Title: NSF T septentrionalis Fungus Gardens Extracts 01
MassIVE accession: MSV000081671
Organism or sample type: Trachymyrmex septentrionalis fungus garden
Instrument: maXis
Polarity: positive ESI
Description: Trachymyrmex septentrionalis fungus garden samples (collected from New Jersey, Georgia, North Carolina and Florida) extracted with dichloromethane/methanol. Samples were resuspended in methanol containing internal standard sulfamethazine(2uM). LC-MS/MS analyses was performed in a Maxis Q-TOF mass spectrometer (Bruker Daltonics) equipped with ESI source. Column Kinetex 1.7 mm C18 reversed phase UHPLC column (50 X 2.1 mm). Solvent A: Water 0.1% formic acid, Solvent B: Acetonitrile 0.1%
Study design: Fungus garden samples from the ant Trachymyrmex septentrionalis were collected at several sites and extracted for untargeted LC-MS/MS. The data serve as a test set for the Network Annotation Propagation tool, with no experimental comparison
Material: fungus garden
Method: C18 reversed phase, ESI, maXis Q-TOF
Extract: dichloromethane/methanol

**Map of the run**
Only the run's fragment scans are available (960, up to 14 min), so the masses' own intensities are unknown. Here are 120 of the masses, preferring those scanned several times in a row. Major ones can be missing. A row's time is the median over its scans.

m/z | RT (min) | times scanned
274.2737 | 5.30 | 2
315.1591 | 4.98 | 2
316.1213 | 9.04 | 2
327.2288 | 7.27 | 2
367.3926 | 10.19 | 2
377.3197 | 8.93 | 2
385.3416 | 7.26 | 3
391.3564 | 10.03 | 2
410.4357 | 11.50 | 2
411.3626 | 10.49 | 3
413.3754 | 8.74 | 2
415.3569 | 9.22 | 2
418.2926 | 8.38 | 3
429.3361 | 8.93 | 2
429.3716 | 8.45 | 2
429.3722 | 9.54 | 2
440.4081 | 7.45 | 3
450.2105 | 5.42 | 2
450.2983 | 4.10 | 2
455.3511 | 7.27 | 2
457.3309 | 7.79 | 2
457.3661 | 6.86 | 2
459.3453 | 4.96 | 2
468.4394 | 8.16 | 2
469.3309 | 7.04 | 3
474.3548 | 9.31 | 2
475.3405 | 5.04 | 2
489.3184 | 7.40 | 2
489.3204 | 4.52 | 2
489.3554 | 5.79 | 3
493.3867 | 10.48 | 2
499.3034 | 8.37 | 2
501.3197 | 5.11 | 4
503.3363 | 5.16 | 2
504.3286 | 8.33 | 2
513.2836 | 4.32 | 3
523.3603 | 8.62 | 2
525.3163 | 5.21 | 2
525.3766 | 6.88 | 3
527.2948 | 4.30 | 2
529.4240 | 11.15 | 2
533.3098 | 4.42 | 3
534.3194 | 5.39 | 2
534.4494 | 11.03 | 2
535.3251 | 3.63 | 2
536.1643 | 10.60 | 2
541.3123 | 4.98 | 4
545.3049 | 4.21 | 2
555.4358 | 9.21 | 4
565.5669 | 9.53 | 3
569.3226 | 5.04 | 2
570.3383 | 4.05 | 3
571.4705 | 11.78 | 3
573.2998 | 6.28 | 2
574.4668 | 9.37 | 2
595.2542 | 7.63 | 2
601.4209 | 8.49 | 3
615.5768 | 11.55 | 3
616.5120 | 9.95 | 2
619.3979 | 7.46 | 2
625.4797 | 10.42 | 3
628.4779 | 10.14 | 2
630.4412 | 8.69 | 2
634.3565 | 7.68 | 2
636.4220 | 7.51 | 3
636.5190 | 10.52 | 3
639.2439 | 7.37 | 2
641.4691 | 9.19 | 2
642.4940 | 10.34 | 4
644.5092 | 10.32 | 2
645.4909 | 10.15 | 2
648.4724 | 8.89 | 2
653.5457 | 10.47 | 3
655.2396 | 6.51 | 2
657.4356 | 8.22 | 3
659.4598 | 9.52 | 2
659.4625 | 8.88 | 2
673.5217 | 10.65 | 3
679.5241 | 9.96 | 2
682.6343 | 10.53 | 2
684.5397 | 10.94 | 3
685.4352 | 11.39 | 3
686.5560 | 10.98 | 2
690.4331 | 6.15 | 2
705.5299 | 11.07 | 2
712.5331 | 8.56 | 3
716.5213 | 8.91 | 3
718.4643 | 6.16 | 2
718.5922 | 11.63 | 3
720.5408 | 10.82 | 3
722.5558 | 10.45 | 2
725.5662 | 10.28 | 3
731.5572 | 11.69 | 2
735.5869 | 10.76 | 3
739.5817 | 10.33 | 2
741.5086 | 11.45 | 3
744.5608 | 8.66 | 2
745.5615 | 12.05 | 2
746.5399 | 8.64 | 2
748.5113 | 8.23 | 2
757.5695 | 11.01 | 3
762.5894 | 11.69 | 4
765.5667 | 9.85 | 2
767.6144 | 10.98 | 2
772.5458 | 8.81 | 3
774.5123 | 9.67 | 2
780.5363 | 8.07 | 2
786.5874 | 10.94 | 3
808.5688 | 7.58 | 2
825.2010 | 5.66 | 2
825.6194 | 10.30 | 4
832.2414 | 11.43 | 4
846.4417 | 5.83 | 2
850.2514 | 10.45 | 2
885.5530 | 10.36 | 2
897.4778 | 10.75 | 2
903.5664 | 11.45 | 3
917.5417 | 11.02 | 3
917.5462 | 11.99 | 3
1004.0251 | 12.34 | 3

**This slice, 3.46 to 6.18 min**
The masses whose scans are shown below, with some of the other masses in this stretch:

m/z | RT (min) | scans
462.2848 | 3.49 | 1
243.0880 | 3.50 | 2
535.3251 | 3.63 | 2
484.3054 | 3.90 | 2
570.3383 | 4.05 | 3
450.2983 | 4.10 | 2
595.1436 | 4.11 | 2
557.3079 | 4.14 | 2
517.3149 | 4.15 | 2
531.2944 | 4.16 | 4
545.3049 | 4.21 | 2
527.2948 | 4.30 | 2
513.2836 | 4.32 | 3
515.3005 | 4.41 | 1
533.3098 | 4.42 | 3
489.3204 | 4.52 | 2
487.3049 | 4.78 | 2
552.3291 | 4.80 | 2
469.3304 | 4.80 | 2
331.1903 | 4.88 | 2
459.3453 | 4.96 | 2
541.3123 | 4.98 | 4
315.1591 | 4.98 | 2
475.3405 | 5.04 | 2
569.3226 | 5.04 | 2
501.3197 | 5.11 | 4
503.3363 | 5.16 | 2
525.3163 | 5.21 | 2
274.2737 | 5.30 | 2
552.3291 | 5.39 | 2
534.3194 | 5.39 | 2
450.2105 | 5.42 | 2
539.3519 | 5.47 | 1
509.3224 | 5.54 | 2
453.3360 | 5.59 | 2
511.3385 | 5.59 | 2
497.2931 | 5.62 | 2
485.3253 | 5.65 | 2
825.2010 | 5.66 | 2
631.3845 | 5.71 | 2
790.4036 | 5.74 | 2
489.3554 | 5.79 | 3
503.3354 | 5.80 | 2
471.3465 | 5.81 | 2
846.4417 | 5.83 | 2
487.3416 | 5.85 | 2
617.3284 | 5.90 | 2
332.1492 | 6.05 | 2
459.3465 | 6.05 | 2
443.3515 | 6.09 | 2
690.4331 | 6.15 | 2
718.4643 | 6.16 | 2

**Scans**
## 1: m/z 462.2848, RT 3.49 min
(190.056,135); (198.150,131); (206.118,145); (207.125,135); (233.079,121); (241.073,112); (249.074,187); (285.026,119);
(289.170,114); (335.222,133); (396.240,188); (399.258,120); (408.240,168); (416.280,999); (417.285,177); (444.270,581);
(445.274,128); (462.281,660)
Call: Neutral losses: CH2O2 to 416.280.

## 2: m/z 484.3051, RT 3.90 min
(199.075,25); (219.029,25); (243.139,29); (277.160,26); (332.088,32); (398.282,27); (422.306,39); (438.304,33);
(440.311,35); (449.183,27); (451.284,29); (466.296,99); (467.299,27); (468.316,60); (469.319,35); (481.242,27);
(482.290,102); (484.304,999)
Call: Tentative composition C29H42NO5+.

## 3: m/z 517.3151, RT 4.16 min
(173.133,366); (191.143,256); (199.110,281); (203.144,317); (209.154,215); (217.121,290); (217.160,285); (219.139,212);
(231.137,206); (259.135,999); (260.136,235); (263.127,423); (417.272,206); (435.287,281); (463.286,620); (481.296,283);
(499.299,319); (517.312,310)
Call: Ion formula C30H45O7+; adduct and structure open.

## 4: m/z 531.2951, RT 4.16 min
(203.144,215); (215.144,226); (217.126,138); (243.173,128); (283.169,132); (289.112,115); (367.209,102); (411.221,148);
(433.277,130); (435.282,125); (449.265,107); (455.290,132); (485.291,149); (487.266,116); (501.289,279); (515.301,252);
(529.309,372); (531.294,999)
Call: Ion formula C30H43O8+; adduct and structure open. A better scan would help confirm this.

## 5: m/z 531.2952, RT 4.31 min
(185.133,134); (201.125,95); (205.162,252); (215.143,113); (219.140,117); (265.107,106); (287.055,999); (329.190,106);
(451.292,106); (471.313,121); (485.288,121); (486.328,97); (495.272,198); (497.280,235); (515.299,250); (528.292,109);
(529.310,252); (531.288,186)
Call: Tentative composition C30H43O8+. Confidence 0.81.
Assigned peaks: 185.133 C14H17+ | 215.143 C15H19O+ | 265.107 C14H17O5+ | 287.055 C15H11O6+ | 485.288 C29H41O6+ (loss of CH2O2) | 495.272 C30H39O6+ (loss of 2 H2O)

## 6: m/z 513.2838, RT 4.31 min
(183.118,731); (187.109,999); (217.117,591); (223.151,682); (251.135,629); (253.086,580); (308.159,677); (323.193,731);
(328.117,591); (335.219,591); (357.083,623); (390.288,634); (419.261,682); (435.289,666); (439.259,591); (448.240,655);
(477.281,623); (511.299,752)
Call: Tentative composition C30H41O7+. This ion alone may not settle the call. Some main peaks are unassigned, so the spectrum may be mixed.

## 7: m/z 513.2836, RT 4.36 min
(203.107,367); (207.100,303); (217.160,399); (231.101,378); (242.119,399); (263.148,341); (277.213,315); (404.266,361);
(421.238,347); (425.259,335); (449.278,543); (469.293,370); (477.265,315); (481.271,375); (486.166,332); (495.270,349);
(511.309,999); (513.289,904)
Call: Neutral losses: CO2 to 469.293.

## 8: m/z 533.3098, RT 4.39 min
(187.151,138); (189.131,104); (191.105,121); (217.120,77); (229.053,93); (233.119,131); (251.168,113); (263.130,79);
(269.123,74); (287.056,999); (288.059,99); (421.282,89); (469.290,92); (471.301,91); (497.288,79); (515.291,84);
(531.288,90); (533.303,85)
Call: Ion formula C30H45O8+; adduct and structure open. A better scan would help confirm this. Confidence 0.94.
Assigned peaks: 269.123 C10H21O8+ | 287.056 C15H11O6+ | 497.288 C30H41O6+ (loss of 2 H2O)

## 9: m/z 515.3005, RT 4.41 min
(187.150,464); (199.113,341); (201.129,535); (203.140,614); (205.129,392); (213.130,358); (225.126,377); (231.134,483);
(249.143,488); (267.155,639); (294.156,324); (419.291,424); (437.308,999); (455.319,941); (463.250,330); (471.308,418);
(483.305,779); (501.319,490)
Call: Tentative composition C30H43O7+. This ion alone may not settle the call.

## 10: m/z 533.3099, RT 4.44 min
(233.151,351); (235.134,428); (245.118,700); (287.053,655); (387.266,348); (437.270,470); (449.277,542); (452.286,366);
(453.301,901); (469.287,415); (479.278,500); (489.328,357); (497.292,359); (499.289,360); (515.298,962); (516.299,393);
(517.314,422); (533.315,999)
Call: Neutral losses: H2O to 515.298, 3 H2O to 479.278.

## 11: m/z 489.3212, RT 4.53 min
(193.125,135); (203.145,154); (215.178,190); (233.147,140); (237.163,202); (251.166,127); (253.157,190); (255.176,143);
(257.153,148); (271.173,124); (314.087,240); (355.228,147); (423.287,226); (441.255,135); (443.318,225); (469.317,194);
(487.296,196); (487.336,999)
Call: Tentative composition C29H45O6+. A better scan would help confirm this. Some main peaks are unassigned, so the spectrum may be mixed.

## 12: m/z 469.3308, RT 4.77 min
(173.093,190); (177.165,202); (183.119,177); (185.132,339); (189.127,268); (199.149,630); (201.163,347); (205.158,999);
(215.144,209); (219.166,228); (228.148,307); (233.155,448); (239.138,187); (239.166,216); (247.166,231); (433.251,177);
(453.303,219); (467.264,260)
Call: Ion formula C30H45O4+; adduct and structure open. Some main peaks are unassigned, so the spectrum may be mixed.

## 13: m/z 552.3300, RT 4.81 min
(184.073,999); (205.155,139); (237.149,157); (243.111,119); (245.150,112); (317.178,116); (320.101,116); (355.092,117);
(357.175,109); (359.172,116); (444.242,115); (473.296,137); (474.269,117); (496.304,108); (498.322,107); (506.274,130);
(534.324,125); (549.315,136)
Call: Tentative composition C26H51NO9P+.

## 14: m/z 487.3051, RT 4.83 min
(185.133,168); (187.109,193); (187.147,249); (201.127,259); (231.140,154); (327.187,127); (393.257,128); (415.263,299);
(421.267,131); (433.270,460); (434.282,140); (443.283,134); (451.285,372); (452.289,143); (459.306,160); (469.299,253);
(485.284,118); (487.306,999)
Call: Ion formula C29H43O6+; adduct and structure open.

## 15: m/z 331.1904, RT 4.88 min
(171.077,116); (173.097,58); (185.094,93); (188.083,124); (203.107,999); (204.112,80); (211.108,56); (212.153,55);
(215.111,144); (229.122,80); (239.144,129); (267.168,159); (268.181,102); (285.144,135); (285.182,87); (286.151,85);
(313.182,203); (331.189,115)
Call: Likely formula C20H26O4 ([M+H]+, ion C20H27O4+). A better scan would help confirm this. Confidence 0.76.
Structure candidates for C20H26O4 [M+H]+, most likely first: 15-Hydroxy-7-oxodehydroabietic acid, CC(C)(O)c1ccc2c(c1)C(=O)CC1C(C)(C(=O)O)CCCC21C 0.16 | none of these 0.84
Assigned peaks: 188.083 C12H12O2+• | 203.107 C13H15O2+ | 229.122 C15H17O2+ | 239.144 C17H19O+ (loss of C3H8O3) | 268.181 C19H24O+• | 331.189 precursor

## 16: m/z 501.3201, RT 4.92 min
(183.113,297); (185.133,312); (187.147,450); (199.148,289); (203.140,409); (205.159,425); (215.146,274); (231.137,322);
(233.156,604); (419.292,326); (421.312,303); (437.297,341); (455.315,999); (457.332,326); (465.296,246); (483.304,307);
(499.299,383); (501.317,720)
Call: Neutral losses: CO2 to 457.332, CH2O2 to 455.315.

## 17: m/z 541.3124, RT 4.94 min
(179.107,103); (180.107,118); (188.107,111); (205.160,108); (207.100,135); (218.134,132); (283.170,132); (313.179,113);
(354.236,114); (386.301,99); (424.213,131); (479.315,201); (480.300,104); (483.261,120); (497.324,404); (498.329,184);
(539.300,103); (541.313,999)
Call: Tentative composition C30H46NaO7+. A better scan would help confirm this.

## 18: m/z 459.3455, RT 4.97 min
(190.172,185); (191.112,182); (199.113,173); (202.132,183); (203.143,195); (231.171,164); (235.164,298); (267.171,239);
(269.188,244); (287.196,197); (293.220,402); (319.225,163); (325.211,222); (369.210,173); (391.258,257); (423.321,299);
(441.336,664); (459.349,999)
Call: Tentative composition C29H47O4+. Some main peaks are unassigned, so the spectrum may be mixed.

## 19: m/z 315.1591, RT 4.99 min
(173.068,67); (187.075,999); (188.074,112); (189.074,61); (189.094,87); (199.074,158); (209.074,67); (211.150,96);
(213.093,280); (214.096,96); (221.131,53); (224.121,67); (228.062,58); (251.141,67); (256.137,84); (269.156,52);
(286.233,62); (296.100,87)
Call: Likely formula C19H22O4 ([M+H]+, ion C19H23O4+). Confidence 0.78.
Assigned peaks: 187.075 C12H11O2+ | 221.131 C17H17+ (loss of C2H6O4)

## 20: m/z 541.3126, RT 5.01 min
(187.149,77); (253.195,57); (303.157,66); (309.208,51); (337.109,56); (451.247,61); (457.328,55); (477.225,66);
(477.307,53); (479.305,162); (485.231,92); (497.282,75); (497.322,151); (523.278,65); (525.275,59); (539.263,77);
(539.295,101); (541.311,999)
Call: Tentative composition C30H46NaO7+.

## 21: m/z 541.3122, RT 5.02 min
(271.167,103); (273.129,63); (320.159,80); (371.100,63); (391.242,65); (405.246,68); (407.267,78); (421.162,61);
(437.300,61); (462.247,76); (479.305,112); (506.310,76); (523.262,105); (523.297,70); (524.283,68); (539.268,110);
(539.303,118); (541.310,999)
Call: Tentative composition C30H46NaO7+. A better scan would help confirm this.

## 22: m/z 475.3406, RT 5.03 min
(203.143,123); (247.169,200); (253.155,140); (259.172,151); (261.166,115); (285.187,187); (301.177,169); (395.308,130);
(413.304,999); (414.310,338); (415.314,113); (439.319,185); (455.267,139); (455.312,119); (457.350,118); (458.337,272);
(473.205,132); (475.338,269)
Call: Tentative composition C29H47O5+.

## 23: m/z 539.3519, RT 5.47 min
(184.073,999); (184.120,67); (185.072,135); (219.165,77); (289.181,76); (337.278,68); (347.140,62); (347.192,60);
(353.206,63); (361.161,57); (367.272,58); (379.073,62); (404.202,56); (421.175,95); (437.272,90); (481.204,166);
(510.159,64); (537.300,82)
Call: Tentative composition C26H53NO8P+. The selected precursor is its M+1 isotope peak. Confidence 0.59.

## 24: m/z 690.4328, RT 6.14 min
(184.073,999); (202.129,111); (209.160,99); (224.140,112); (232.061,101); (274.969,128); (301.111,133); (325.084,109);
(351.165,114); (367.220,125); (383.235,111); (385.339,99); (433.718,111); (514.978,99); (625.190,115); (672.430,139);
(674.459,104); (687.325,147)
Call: Tentatively the lipid PS 29:2 (C35H64NO10P, [M+H]+). Confidence 0.57.
Assigned peaks: 184.073 C5H15NO4P+ | 224.140 C9H23NO3P+ | 232.061 C12H10NO4+ | 325.084 C15H18O6P+ | 383.235 C21H36O4P+

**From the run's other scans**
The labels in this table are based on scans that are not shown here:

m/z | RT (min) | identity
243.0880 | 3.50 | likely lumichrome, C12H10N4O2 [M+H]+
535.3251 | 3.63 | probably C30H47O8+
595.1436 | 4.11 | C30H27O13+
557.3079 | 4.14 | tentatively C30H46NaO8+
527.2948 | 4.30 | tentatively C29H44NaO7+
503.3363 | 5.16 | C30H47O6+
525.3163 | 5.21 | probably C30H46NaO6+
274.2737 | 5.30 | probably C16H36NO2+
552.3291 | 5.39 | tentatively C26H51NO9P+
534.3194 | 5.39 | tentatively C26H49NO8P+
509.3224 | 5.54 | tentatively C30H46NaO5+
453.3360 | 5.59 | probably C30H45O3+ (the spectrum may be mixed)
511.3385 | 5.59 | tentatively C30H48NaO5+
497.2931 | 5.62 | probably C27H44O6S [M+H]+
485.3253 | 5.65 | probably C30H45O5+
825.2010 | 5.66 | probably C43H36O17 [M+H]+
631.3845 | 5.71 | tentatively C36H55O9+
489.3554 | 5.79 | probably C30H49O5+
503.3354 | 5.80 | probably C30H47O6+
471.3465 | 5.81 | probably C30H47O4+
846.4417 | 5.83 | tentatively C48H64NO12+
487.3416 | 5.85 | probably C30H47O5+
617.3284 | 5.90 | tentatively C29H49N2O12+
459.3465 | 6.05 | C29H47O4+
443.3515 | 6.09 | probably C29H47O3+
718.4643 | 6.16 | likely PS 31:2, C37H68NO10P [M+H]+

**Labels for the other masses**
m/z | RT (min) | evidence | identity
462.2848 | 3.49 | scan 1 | unassigned
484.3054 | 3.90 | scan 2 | tentatively C29H42NO5+
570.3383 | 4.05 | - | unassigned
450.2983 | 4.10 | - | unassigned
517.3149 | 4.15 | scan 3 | probably C30H45O7+
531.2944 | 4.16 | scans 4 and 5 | probably C30H43O8+
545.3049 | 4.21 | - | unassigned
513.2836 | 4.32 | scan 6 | tentatively C30H41O7+ (the spectrum may be mixed)
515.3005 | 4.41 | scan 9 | tentatively C30H43O7+
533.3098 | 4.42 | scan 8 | probably C30H45O8+
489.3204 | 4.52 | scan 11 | tentatively C29H45O6+ (the spectrum may be mixed)
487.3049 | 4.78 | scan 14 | probably C29H43O6+
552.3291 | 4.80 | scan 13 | tentatively C26H51NO9P+
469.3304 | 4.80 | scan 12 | probably C30H45O4+ (the spectrum may be mixed)
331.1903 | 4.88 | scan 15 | probably C20H26O4 [M+H]+
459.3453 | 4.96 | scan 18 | tentatively C29H47O4+ (the spectrum may be mixed)
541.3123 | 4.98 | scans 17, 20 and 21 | tentatively C30H46NaO7+
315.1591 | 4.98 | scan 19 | probably C19H22O4 [M+H]+
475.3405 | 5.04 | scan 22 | tentatively C29H47O5+
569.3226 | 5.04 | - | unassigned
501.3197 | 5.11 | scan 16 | unassigned
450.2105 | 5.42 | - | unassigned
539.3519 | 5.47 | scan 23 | perhaps an isotope peak of C26H53NO8P+
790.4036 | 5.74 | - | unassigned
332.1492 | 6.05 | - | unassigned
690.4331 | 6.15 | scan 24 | tentatively PS 29:2, C35H64NO10P [M+H]+